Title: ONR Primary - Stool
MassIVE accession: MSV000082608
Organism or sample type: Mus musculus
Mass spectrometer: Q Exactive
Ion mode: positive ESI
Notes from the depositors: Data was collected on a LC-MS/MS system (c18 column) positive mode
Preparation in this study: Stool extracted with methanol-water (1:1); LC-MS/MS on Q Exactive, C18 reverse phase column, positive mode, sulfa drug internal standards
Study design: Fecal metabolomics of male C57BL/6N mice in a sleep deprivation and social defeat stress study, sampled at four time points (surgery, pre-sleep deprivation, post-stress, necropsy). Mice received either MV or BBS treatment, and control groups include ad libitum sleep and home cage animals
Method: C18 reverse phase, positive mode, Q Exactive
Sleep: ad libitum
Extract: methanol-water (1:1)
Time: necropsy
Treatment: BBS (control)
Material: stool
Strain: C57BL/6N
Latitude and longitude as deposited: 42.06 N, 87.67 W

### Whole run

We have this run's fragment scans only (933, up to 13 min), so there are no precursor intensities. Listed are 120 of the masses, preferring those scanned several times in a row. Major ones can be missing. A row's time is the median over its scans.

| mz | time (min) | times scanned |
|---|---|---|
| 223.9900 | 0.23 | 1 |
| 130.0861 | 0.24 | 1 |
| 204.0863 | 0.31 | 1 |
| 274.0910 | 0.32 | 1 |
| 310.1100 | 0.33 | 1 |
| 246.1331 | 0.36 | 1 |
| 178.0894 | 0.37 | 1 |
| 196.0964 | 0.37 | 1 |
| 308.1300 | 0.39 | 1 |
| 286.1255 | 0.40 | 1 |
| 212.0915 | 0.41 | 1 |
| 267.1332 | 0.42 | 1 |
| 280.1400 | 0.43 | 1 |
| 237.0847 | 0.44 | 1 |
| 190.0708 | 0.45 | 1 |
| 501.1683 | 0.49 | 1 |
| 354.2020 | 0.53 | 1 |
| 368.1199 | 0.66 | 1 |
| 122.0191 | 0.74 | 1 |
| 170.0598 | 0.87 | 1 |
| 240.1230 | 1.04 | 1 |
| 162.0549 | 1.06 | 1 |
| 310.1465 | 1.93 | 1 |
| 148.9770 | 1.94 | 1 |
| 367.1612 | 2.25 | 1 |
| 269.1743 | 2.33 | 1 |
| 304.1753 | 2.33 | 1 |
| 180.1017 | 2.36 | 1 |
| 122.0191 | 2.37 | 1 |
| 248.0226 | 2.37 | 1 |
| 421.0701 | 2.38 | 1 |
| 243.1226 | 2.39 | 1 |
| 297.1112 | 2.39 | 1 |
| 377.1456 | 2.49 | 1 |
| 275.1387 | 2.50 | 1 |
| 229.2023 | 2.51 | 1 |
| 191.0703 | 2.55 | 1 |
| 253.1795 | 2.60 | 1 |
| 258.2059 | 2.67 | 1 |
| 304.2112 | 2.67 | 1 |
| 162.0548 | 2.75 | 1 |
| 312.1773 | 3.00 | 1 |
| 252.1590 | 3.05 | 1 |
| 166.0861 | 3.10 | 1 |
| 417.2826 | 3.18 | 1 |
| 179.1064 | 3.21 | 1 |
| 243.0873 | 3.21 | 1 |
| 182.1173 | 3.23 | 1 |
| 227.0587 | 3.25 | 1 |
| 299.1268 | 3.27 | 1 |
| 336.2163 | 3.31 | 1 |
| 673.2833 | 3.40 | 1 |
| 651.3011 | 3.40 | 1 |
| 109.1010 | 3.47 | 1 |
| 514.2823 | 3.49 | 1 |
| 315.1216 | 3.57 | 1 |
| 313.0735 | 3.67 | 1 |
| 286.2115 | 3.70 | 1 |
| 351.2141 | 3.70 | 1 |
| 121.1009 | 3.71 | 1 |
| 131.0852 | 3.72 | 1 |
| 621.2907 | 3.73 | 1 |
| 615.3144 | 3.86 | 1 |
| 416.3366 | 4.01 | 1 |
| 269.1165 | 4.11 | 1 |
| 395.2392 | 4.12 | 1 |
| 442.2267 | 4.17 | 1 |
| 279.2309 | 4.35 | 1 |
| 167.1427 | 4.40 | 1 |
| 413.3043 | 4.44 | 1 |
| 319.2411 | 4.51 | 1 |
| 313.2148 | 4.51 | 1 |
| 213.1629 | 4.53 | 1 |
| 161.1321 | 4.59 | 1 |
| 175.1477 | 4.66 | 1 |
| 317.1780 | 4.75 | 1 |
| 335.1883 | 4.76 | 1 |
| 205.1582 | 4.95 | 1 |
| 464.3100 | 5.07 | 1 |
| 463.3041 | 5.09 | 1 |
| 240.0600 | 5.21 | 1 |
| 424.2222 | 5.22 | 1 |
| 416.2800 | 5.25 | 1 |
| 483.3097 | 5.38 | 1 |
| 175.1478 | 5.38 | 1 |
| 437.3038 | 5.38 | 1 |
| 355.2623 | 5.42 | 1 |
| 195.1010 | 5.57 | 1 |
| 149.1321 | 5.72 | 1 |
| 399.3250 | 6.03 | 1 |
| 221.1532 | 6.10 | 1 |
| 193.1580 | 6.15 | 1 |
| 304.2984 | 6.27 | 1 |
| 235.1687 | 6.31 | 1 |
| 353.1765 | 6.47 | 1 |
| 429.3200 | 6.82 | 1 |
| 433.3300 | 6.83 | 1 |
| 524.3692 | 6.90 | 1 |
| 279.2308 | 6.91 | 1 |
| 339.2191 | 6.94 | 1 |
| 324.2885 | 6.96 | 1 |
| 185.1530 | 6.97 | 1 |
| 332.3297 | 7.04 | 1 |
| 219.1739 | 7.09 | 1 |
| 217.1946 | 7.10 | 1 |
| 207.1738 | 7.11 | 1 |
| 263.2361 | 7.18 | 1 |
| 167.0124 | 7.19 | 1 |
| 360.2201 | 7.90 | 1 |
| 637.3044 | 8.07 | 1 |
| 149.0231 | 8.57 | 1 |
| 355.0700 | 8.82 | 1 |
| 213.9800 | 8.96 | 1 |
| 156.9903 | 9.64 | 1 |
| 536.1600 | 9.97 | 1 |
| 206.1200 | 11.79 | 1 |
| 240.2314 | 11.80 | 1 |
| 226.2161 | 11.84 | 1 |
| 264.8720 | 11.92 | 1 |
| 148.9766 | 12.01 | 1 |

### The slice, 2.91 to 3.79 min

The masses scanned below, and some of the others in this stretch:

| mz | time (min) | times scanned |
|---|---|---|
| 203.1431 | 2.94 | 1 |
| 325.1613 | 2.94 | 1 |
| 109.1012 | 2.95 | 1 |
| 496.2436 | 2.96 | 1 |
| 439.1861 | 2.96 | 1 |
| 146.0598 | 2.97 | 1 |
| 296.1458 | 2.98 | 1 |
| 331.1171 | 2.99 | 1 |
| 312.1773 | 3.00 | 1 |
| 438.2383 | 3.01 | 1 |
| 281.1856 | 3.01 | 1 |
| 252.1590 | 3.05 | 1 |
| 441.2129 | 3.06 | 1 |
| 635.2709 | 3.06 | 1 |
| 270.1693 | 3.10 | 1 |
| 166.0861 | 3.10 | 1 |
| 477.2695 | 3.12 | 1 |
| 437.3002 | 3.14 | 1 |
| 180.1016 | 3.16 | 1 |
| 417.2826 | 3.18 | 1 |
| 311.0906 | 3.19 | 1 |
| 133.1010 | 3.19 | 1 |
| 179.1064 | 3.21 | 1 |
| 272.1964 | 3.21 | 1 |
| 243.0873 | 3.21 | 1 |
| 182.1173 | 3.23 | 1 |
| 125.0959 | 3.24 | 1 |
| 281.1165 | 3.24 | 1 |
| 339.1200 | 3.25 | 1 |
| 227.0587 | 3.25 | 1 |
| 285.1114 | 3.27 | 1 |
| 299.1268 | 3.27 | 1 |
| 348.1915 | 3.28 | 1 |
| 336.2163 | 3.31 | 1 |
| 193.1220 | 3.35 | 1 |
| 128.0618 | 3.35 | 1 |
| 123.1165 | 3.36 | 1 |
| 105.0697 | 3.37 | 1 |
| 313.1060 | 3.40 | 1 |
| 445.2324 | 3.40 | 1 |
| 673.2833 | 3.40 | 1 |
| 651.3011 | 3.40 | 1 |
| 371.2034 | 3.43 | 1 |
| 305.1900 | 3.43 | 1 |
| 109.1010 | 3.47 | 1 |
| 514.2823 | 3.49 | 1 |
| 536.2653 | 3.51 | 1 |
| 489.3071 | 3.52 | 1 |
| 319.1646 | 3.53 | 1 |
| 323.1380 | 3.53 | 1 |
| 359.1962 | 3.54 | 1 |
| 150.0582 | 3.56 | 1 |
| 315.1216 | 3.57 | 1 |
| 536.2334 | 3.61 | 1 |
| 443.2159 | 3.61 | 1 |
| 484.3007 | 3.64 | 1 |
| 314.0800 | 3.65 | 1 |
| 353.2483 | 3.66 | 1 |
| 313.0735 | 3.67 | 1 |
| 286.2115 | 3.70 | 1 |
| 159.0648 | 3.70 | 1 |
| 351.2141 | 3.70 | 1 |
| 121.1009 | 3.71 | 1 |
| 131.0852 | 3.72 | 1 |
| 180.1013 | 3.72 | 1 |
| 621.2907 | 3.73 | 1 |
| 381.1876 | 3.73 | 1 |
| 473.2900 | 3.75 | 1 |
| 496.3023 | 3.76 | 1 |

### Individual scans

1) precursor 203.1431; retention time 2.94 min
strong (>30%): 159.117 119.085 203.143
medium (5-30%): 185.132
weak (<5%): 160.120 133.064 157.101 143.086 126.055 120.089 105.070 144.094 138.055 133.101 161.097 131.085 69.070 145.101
Ion formula C14H19O+; adduct and structure open. Estimated probability 0.99.
Assigned peaks: m/z 119.085 C9H11+ loss of C5H8O | m/z 159.117 C12H15+ loss of C2H4O | m/z 185.132 C14H17+ loss of H2O | m/z 203.143 C14H19O+ precursor

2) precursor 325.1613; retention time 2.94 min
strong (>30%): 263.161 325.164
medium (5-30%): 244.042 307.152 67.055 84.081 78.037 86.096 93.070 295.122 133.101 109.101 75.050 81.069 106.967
Ion C15H26NaO6+, likely [M+Na]+ of C15H26O6; structure open. Estimated probability 0.91.
Assigned peaks: m/z 67.055 C5H7+ | m/z 81.069 C6H9+ | m/z 93.070 C7H9+ | m/z 109.101 C8H13+ | m/z 133.101 C10H13+ | m/z 263.161 C14H24NaO3+ loss of CH2O3 | m/z 307.152 C15H24NaO5+ loss of H2O | m/z 325.164 C15H26NaO6+ precursor

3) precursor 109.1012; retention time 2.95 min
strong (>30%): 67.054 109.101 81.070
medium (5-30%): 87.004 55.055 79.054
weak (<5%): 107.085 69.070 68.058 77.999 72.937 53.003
Ion formula C8H13+; adduct and structure open. Estimated probability 1.00.
Assigned peaks: m/z 55.055 C4H7+ loss of C4H6 | m/z 67.054 C5H7+ loss of C3H6 | m/z 79.054 C6H7+ loss of C2H6 | m/z 81.070 C6H9+ loss of C2H4 | m/z 109.101 C8H13+ precursor

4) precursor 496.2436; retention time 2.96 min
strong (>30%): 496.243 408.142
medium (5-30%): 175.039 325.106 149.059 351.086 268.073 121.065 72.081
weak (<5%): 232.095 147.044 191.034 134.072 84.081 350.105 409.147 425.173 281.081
Ion C27H34N3O6+, likely [M+H]+ of C27H33N3O6; structure open. Estimated probability 0.95.
Assigned peaks: m/z 72.081 C4H10N+ | m/z 84.081 C5H10N+ | m/z 121.065 C8H9O+ | m/z 134.072 C9H10O+• | m/z 147.044 C9H7O2+ | m/z 149.059 C9H9O2+ | m/z 175.039 C10H7O3+ | m/z 191.034 C10H7O4+ | m/z 268.073 C16H12O4+• | m/z 281.081 C17H13O4+ | m/z 325.106 C19H17O5+ | m/z 351.086 C20H15O6+ | m/z 408.142 C23H22NO6+ loss of C4H12N2 | m/z 496.243 C27H34N3O6+ precursor
Ranked candidates for C27H33N3O6 [M+H]+: 0.07 COc1ccc2cc1Oc1cc(cc(OC)c1O)C=CC(=O)NCCCCNCCCNC(=O)C=C2 | 0.05 COc1cc2ccc1Oc1cc(cc(OC)c1O)C=CC(=O)NCCCCNCCCNC(=O)C=C2 (in silico) | 0.04 COc1c2ccc(c1OC)Oc1cc(ccc1O)C=CC(=O)NCCCNCCCCNC(=O)C=C2 | 0.84 not listed

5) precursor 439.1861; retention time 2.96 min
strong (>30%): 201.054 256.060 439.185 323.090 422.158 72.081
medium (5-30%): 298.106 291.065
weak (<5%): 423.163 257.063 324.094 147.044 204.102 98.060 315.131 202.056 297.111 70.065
Tentative composition C24H27N2O6+. Estimated probability 0.88.
Assigned peaks: m/z 72.081 C4H10N+ | m/z 201.054 C12H9O3+ | m/z 256.060 C14H10NO4+ | m/z 291.065 C18H11O4+ | m/z 298.106 C17H16NO4+ | m/z 323.090 C19H15O5+ | m/z 422.158 C24H24NO6+ loss of NH3 | m/z 439.185 C24H27N2O6+ precursor

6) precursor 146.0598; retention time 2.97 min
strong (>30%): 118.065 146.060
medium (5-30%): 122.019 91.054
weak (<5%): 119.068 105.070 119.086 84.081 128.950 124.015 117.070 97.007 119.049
Ion formula C9H8NO+; adduct and structure open. Estimated probability 1.00. Class: Indoles and derivatives.
Assigned peaks: m/z 91.054 C7H7+ loss of C2HNO | m/z 118.065 C8H8N+ loss of CO | m/z 146.060 C9H8NO+ precursor

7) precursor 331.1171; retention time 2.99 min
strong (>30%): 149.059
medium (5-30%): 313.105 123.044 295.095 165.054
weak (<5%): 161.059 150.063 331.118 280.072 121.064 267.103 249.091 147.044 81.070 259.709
Ion C18H19O6+, likely [M+H]+ of C18H18O6; structure open. Estimated probability 0.99. Class: Furanoid lignans.
Assigned peaks: m/z 123.044 C7H7O2+ | m/z 149.059 C9H9O2+ | m/z 161.059 C10H9O2+ | m/z 165.054 C9H9O3+ | m/z 295.095 C18H15O4+ loss of 2 H2O | m/z 313.105 C18H17O5+ loss of H2O | m/z 331.118 C18H19O6+ precursor
Ranked candidates for C18H18O6 [M+H]+: 0.13 3,4-bis[(3,4-dihydroxyphenyl)methyl]oxolan-2-one, O=C1OCC(Cc2ccc(O)c(O)c2)C1Cc1ccc(O)c(O)c1 | 0.06 O=C1OCC(Cc2cc(O)cc(O)c2)C1Cc1cc(O)cc(O)c1 (in silico) | 0.81 not listed

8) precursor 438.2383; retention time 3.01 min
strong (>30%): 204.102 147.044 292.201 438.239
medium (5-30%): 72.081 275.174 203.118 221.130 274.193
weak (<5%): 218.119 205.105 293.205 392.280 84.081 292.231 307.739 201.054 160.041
C25H31N3O4, [M+H]+: Dicoumaroyl Spermidine or an isomer (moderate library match). O=C(C=Cc1ccc(O)cc1)NCCCCNCCCNC(=O)C=Cc1ccc(O)cc1.
Assigned peaks: m/z 72.081 C4H10N+ | m/z 147.044 C9H7O2+ | m/z 203.118 C12H15N2O+ | m/z 204.102 C12H14NO2+ | m/z 275.174 C16H23N2O2+ | m/z 292.201 C16H26N3O2+ | m/z 438.239 C25H32N3O4+ precursor

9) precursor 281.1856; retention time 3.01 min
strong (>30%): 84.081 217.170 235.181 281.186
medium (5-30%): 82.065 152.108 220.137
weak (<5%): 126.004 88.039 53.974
Tentative composition C15H25N2O3+. Estimated probability 0.62.
Assigned peaks: m/z 82.065 C5H8N+ | m/z 84.081 C5H10N+ | m/z 88.039 C3H6NO2+ | m/z 217.170 C14H21N2+ loss of CH2O2 + H2O | m/z 235.181 C14H23N2O+ loss of CH2O2 | m/z 281.186 C15H25N2O3+ precursor

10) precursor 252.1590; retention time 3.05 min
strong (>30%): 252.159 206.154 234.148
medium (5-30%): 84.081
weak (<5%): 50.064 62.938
Ion formula C14H22NO3+; adduct and structure open. Estimated probability 0.99.
Assigned peaks: m/z 84.081 C5H10N+ | m/z 206.154 C13H20NO+ loss of CH2O2 | m/z 234.148 C14H20NO2+ loss of H2O | m/z 252.159 C14H22NO3+ precursor

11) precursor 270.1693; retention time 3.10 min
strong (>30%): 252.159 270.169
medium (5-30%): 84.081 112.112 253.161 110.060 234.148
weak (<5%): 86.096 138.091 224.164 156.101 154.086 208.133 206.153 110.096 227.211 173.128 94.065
Ion formula C14H24NO4+; adduct and structure open. Estimated probability 1.00.
Assigned peaks: m/z 84.081 C5H10N+ | m/z 110.060 C6H8NO+ | m/z 112.112 C7H14N+ | m/z 234.148 C14H20NO2+ loss of 2 H2O | m/z 252.159 C14H22NO3+ loss of H2O | m/z 270.169 C14H24NO4+ precursor
Ranked candidates for C14H23NO4 [M+H]+: 0.14 O=C(O)CCCCCCCC(=O)C=CC=NCCO | 0.03 CCCCCCCC(O)=C1C(=O)C(CCO)N=C1O (in silico) | 0.83 not listed

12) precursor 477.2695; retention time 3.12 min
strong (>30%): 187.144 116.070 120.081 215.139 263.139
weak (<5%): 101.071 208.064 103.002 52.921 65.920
Ion C24H37N4O6+, likely [M+H]+ of C24H36N4O6; structure open. Estimated probability 0.96. Class: Polypeptides.
Assigned peaks: m/z 101.071 C4H9N2O+ | m/z 103.002 C3H3O4+ | m/z 116.070 C5H10NO2+ | m/z 120.081 C8H10N+ | m/z 187.144 C9H19N2O2+ | m/z 215.139 C10H19N2O3+ | m/z 263.139 C14H19N2O3+
Ranked candidates for C24H36N4O6 [M+H]+: 0.19 CCC(C)C(NC(=O)C(N)C(C)O)C(=O)NC(Cc1ccccc1)C(=O)N1CCCC1C(=O)O (in silico) | 0.03 CC(C)CC(NC(=O)C(N)C(C)O)C(=O)NC(Cc1ccccc1)C(=O)N1CCCC1C(=O)O (in silico) | 0.78 not listed

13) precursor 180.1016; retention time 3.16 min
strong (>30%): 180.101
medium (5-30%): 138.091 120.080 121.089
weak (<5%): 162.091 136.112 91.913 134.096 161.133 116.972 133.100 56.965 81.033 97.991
Ion formula C10H14NO2+; adduct and structure open. Estimated probability 0.99.
Assigned peaks: m/z 81.033 C5H5O+ loss of C5H9NO | m/z 120.080 C8H10N+ loss of C2H4O2 | m/z 121.089 C8H11N+• | m/z 134.096 C9H12N+ loss of CH2O2 | m/z 136.112 C9H14N+ loss of CO2 | m/z 138.091 C8H12NO+ loss of C2H2O | m/z 162.091 C10H12NO+ loss of H2O | m/z 180.101 C10H14NO2+ precursor

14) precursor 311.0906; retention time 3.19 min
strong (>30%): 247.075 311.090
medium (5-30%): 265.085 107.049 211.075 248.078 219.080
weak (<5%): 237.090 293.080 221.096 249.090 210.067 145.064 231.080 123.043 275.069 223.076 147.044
Ion C18H15O5+, likely [M+H]+ of C18H14O5; structure open. Estimated probability 0.97.
Assigned peaks: m/z 107.049 C7H7O+ | m/z 211.075 C14H11O2+ | m/z 219.080 C16H11O+ loss of C2H4O4 | m/z 221.096 C16H13O+ loss of C2H2O4 | m/z 237.090 C16H13O2+ loss of C2H2O3 | m/z 247.075 C17H11O2+ loss of CH2O2 + H2O | m/z 265.085 C17H13O3+ loss of CH2O2 | m/z 293.080 C18H13O4+ loss of H2O | m/z 311.090 C18H15O5+ precursor

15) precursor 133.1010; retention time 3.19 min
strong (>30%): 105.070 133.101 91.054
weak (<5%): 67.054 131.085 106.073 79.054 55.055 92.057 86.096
Ion formula C10H13+; adduct and structure open. Estimated probability 1.00.
Assigned peaks: m/z 67.054 C5H7+ loss of C5H6 | m/z 79.054 C6H7+ loss of C4H6 | m/z 91.054 C7H7+ loss of C3H6 | m/z 105.070 C8H9+ loss of C2H4 | m/z 133.101 C10H13+ precursor

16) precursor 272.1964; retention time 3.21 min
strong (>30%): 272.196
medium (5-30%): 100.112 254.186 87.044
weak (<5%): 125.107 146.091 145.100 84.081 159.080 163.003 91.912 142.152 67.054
Tentative composition C13H26N3O3+. Estimated probability 0.82.
Assigned peaks: m/z 84.081 C5H10N+ | m/z 87.044 C4H7O2+ | m/z 100.112 C6H14N+ | m/z 125.107 C7H13N2+ | m/z 145.100 C11H13+ | m/z 146.091 C5H12N3O2+ | m/z 254.186 C13H24N3O2+ loss of H2O | m/z 272.196 C13H26N3O3+ precursor

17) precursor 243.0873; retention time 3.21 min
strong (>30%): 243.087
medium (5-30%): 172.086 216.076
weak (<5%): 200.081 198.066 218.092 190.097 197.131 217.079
Level 2: lumichrome | C12H10N4O2 | [M+H]+ | Cc1cc2nc3nc(O)nc(O)c3nc2cc1C.
Assigned peaks: m/z 172.086 C10H10N3+ loss of C2HNO2 | m/z 198.066 C11H8N3O+ loss of CH3NO | m/z 200.081 C11H10N3O+ loss of HNCO | m/z 216.076 C11H10N3O2+ loss of HCN | m/z 243.087 C12H11N4O2+ precursor

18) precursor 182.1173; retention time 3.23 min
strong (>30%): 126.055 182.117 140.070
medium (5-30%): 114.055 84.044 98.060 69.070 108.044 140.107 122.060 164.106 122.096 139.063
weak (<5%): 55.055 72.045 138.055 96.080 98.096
Ion formula C10H16NO2+; adduct and structure open. Estimated probability 1.00.
Assigned peaks: m/z 55.055 C4H7+ | m/z 69.070 C5H9+ | m/z 72.045 C3H6NO+ | m/z 84.044 C4H6NO+ loss of C6H10O | m/z 98.060 C5H8NO+ loss of C5H8O | m/z 108.044 C6H6NO+ loss of C4H10O | m/z 114.055 C5H8NO2+ loss of C5H8 | m/z 122.060 C7H8NO+ loss of C3H8O | m/z 122.096 C8H12N+ loss of C2H4O2 | m/z 126.055 C6H8NO2+ loss of C4H8 | m/z 140.070 C7H10NO2+ loss of C3H6 | m/z 140.107 C8H14NO+ loss of C2H2O | m/z 164.106 C10H14NO+ loss of H2O | m/z 182.117 C10H16NO2+ precursor

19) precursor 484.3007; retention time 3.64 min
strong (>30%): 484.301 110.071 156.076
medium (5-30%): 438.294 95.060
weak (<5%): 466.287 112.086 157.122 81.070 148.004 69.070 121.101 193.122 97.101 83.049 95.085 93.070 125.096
Ion C24H42N3O7+, likely [M+H]+ of C24H41N3O7; structure open. Estimated probability 0.75. Class: Carboxylic acids and derivatives. This scan alone may not settle the call.
Assigned peaks: m/z 95.060 C5H7N2+ | m/z 110.071 C5H8N3+ | m/z 156.076 C6H10N3O2+ | m/z 438.294 C23H40N3O5+ loss of CH2O2 | m/z 484.301 C24H42N3O7+ precursor

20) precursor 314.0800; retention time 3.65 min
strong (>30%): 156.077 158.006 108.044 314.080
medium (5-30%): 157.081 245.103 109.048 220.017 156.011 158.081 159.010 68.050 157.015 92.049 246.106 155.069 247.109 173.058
Ranked ion formulas (unconfirmed): C12H16N3O5S+ 0.51. The first would be C12H15N3O5S as [M+H]+. Under C12H16N3O5S+: fragments: 220.017 C9H6N3O2S+, 156.077 C6H10N3O2+, 156.011 C6H6NO2S+, 108.044 C6H6NO+, 92.049 C6H6N+, 68.050 C4H6N+. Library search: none.

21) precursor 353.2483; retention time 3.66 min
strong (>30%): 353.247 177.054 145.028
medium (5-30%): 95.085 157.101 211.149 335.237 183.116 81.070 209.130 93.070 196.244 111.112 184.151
Tentative composition C24H33O2+. This scan alone may not settle the call.

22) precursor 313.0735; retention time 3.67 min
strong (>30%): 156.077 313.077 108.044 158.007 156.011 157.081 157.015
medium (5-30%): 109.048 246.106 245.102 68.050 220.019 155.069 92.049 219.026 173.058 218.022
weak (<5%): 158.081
By mass alone: 92.049 C6H6N+, 68.050 C4H6N+. No formula scored well. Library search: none.

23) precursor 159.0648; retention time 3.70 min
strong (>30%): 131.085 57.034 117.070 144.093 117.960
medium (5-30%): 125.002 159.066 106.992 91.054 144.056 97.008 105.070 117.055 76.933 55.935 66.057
Tentative composition C7H11O4+. This scan alone may not settle the call.

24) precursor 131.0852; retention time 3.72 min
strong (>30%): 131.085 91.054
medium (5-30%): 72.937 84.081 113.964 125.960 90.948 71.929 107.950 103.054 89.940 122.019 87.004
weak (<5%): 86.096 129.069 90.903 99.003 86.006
Mass differences fit C2H4 to 103.054. By mass alone: 129.069 C10H9+, 103.054 C8H7+, 91.054 C7H7+. No formula scored well. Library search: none.

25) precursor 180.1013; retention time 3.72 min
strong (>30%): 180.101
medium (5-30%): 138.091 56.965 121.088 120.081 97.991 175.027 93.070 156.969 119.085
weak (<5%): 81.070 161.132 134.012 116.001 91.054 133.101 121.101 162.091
Ion formula C10H14NO2+; adduct and structure open.

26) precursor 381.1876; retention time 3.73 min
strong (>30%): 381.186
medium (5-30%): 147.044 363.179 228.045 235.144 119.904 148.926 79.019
Tentative composition C18H30NaO7+. This scan alone may not settle the call.

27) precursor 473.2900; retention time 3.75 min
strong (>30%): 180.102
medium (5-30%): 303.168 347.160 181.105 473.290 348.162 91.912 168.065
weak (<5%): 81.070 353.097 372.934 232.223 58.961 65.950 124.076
Tentative composition C28H41O6+. This scan alone may not settle the call. Some main peaks are unassigned, so the spectrum may be mixed.

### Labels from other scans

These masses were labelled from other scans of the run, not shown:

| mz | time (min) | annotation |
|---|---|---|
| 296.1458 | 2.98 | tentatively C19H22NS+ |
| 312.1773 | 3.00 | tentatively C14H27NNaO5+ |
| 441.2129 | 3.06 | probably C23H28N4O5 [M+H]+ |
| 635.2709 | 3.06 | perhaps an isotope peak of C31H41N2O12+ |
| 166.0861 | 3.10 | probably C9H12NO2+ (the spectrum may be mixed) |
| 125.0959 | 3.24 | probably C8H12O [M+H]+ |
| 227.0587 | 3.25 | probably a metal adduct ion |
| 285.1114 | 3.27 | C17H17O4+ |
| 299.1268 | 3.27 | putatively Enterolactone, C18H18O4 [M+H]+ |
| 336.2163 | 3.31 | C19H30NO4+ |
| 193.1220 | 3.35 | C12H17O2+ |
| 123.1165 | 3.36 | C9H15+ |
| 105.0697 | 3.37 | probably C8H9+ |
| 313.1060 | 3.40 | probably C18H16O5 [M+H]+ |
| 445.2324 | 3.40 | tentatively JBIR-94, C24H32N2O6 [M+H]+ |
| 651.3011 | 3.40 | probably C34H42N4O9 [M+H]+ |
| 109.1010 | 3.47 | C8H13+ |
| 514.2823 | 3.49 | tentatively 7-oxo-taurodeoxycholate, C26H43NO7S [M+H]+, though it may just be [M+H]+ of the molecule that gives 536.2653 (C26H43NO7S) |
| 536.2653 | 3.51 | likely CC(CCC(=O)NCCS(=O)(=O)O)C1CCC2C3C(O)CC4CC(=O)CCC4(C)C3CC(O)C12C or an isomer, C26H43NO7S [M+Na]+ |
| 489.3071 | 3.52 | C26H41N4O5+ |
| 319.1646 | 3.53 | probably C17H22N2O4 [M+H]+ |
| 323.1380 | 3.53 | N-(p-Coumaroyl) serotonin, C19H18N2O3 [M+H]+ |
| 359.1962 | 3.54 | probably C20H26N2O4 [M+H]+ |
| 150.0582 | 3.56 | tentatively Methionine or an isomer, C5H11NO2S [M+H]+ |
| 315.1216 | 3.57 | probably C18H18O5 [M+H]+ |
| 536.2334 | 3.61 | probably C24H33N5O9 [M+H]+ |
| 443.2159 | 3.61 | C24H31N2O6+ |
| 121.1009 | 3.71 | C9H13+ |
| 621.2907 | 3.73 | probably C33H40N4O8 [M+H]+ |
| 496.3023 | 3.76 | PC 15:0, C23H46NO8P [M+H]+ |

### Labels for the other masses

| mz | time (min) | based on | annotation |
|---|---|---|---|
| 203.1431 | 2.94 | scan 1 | C14H19O+ |
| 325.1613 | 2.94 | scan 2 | probably C15H26O6 [M+Na]+ |
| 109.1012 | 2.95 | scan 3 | C8H13+ |
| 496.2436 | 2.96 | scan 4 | probably C27H33N3O6 [M+H]+ |
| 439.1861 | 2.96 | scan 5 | tentatively C24H27N2O6+ |
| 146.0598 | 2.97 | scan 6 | C9H8NO+ |
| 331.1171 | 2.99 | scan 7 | probably C18H18O6 [M+H]+ |
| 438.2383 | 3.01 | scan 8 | tentatively Dicoumaroyl Spermidine or an isomer, C25H31N3O4 [M+H]+ |
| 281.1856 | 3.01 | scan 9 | tentatively C15H25N2O3+ |
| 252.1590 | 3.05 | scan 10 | C14H22NO3+ |
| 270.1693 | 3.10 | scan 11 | C14H24NO4+ |
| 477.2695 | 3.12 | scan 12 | probably C24H36N4O6 [M+H]+ |
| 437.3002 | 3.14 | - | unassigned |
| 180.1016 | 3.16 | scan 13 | C10H14NO2+ |
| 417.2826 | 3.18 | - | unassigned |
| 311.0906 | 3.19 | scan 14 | probably C18H14O5 [M+H]+ |
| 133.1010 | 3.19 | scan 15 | C10H13+ |
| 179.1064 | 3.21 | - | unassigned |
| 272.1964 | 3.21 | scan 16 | tentatively C13H26N3O3+ |
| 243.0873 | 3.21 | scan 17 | putatively lumichrome, C12H10N4O2 [M+H]+ |
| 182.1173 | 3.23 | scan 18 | C10H16NO2+ |
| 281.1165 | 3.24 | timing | probably [M+H-H2O]+ of the molecule that gives 299.1268 (putatively Enterolactone) |
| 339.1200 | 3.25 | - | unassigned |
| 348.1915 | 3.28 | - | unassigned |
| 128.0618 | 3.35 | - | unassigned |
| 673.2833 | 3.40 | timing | probably [M+Na]+ of the molecule that gives 651.3011 (C34H42N4O9) |
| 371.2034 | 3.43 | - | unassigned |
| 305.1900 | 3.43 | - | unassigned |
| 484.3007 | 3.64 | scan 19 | probably C24H41N3O7 [M+H]+ |
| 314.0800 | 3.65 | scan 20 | unassigned |
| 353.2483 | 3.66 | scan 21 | tentatively C24H33O2+ |
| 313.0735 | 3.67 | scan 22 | unassigned |
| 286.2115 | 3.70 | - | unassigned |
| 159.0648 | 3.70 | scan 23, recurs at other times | tentatively C7H11O4+ (perhaps background, or a peak's tail) |
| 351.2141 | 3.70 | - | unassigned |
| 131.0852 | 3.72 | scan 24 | unassigned |
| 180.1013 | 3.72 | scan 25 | probably C10H14NO2+ |
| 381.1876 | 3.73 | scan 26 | tentatively C18H30NaO7+ |
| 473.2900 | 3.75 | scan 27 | tentatively C28H41O6+ (the spectrum may be mixed) |

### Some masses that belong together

- At 3.27 min, 2 masses probably come from one molecule, putatively Enterolactone (C18H18O4): 299.1268 [M+H]+ and 281.1165 [M+H-H2O]+.
- At 3.40 min, 2 masses probably come from one molecule, C34H42N4O9: 651.3011 [M+H]+ and 673.2833 [M+Na]+.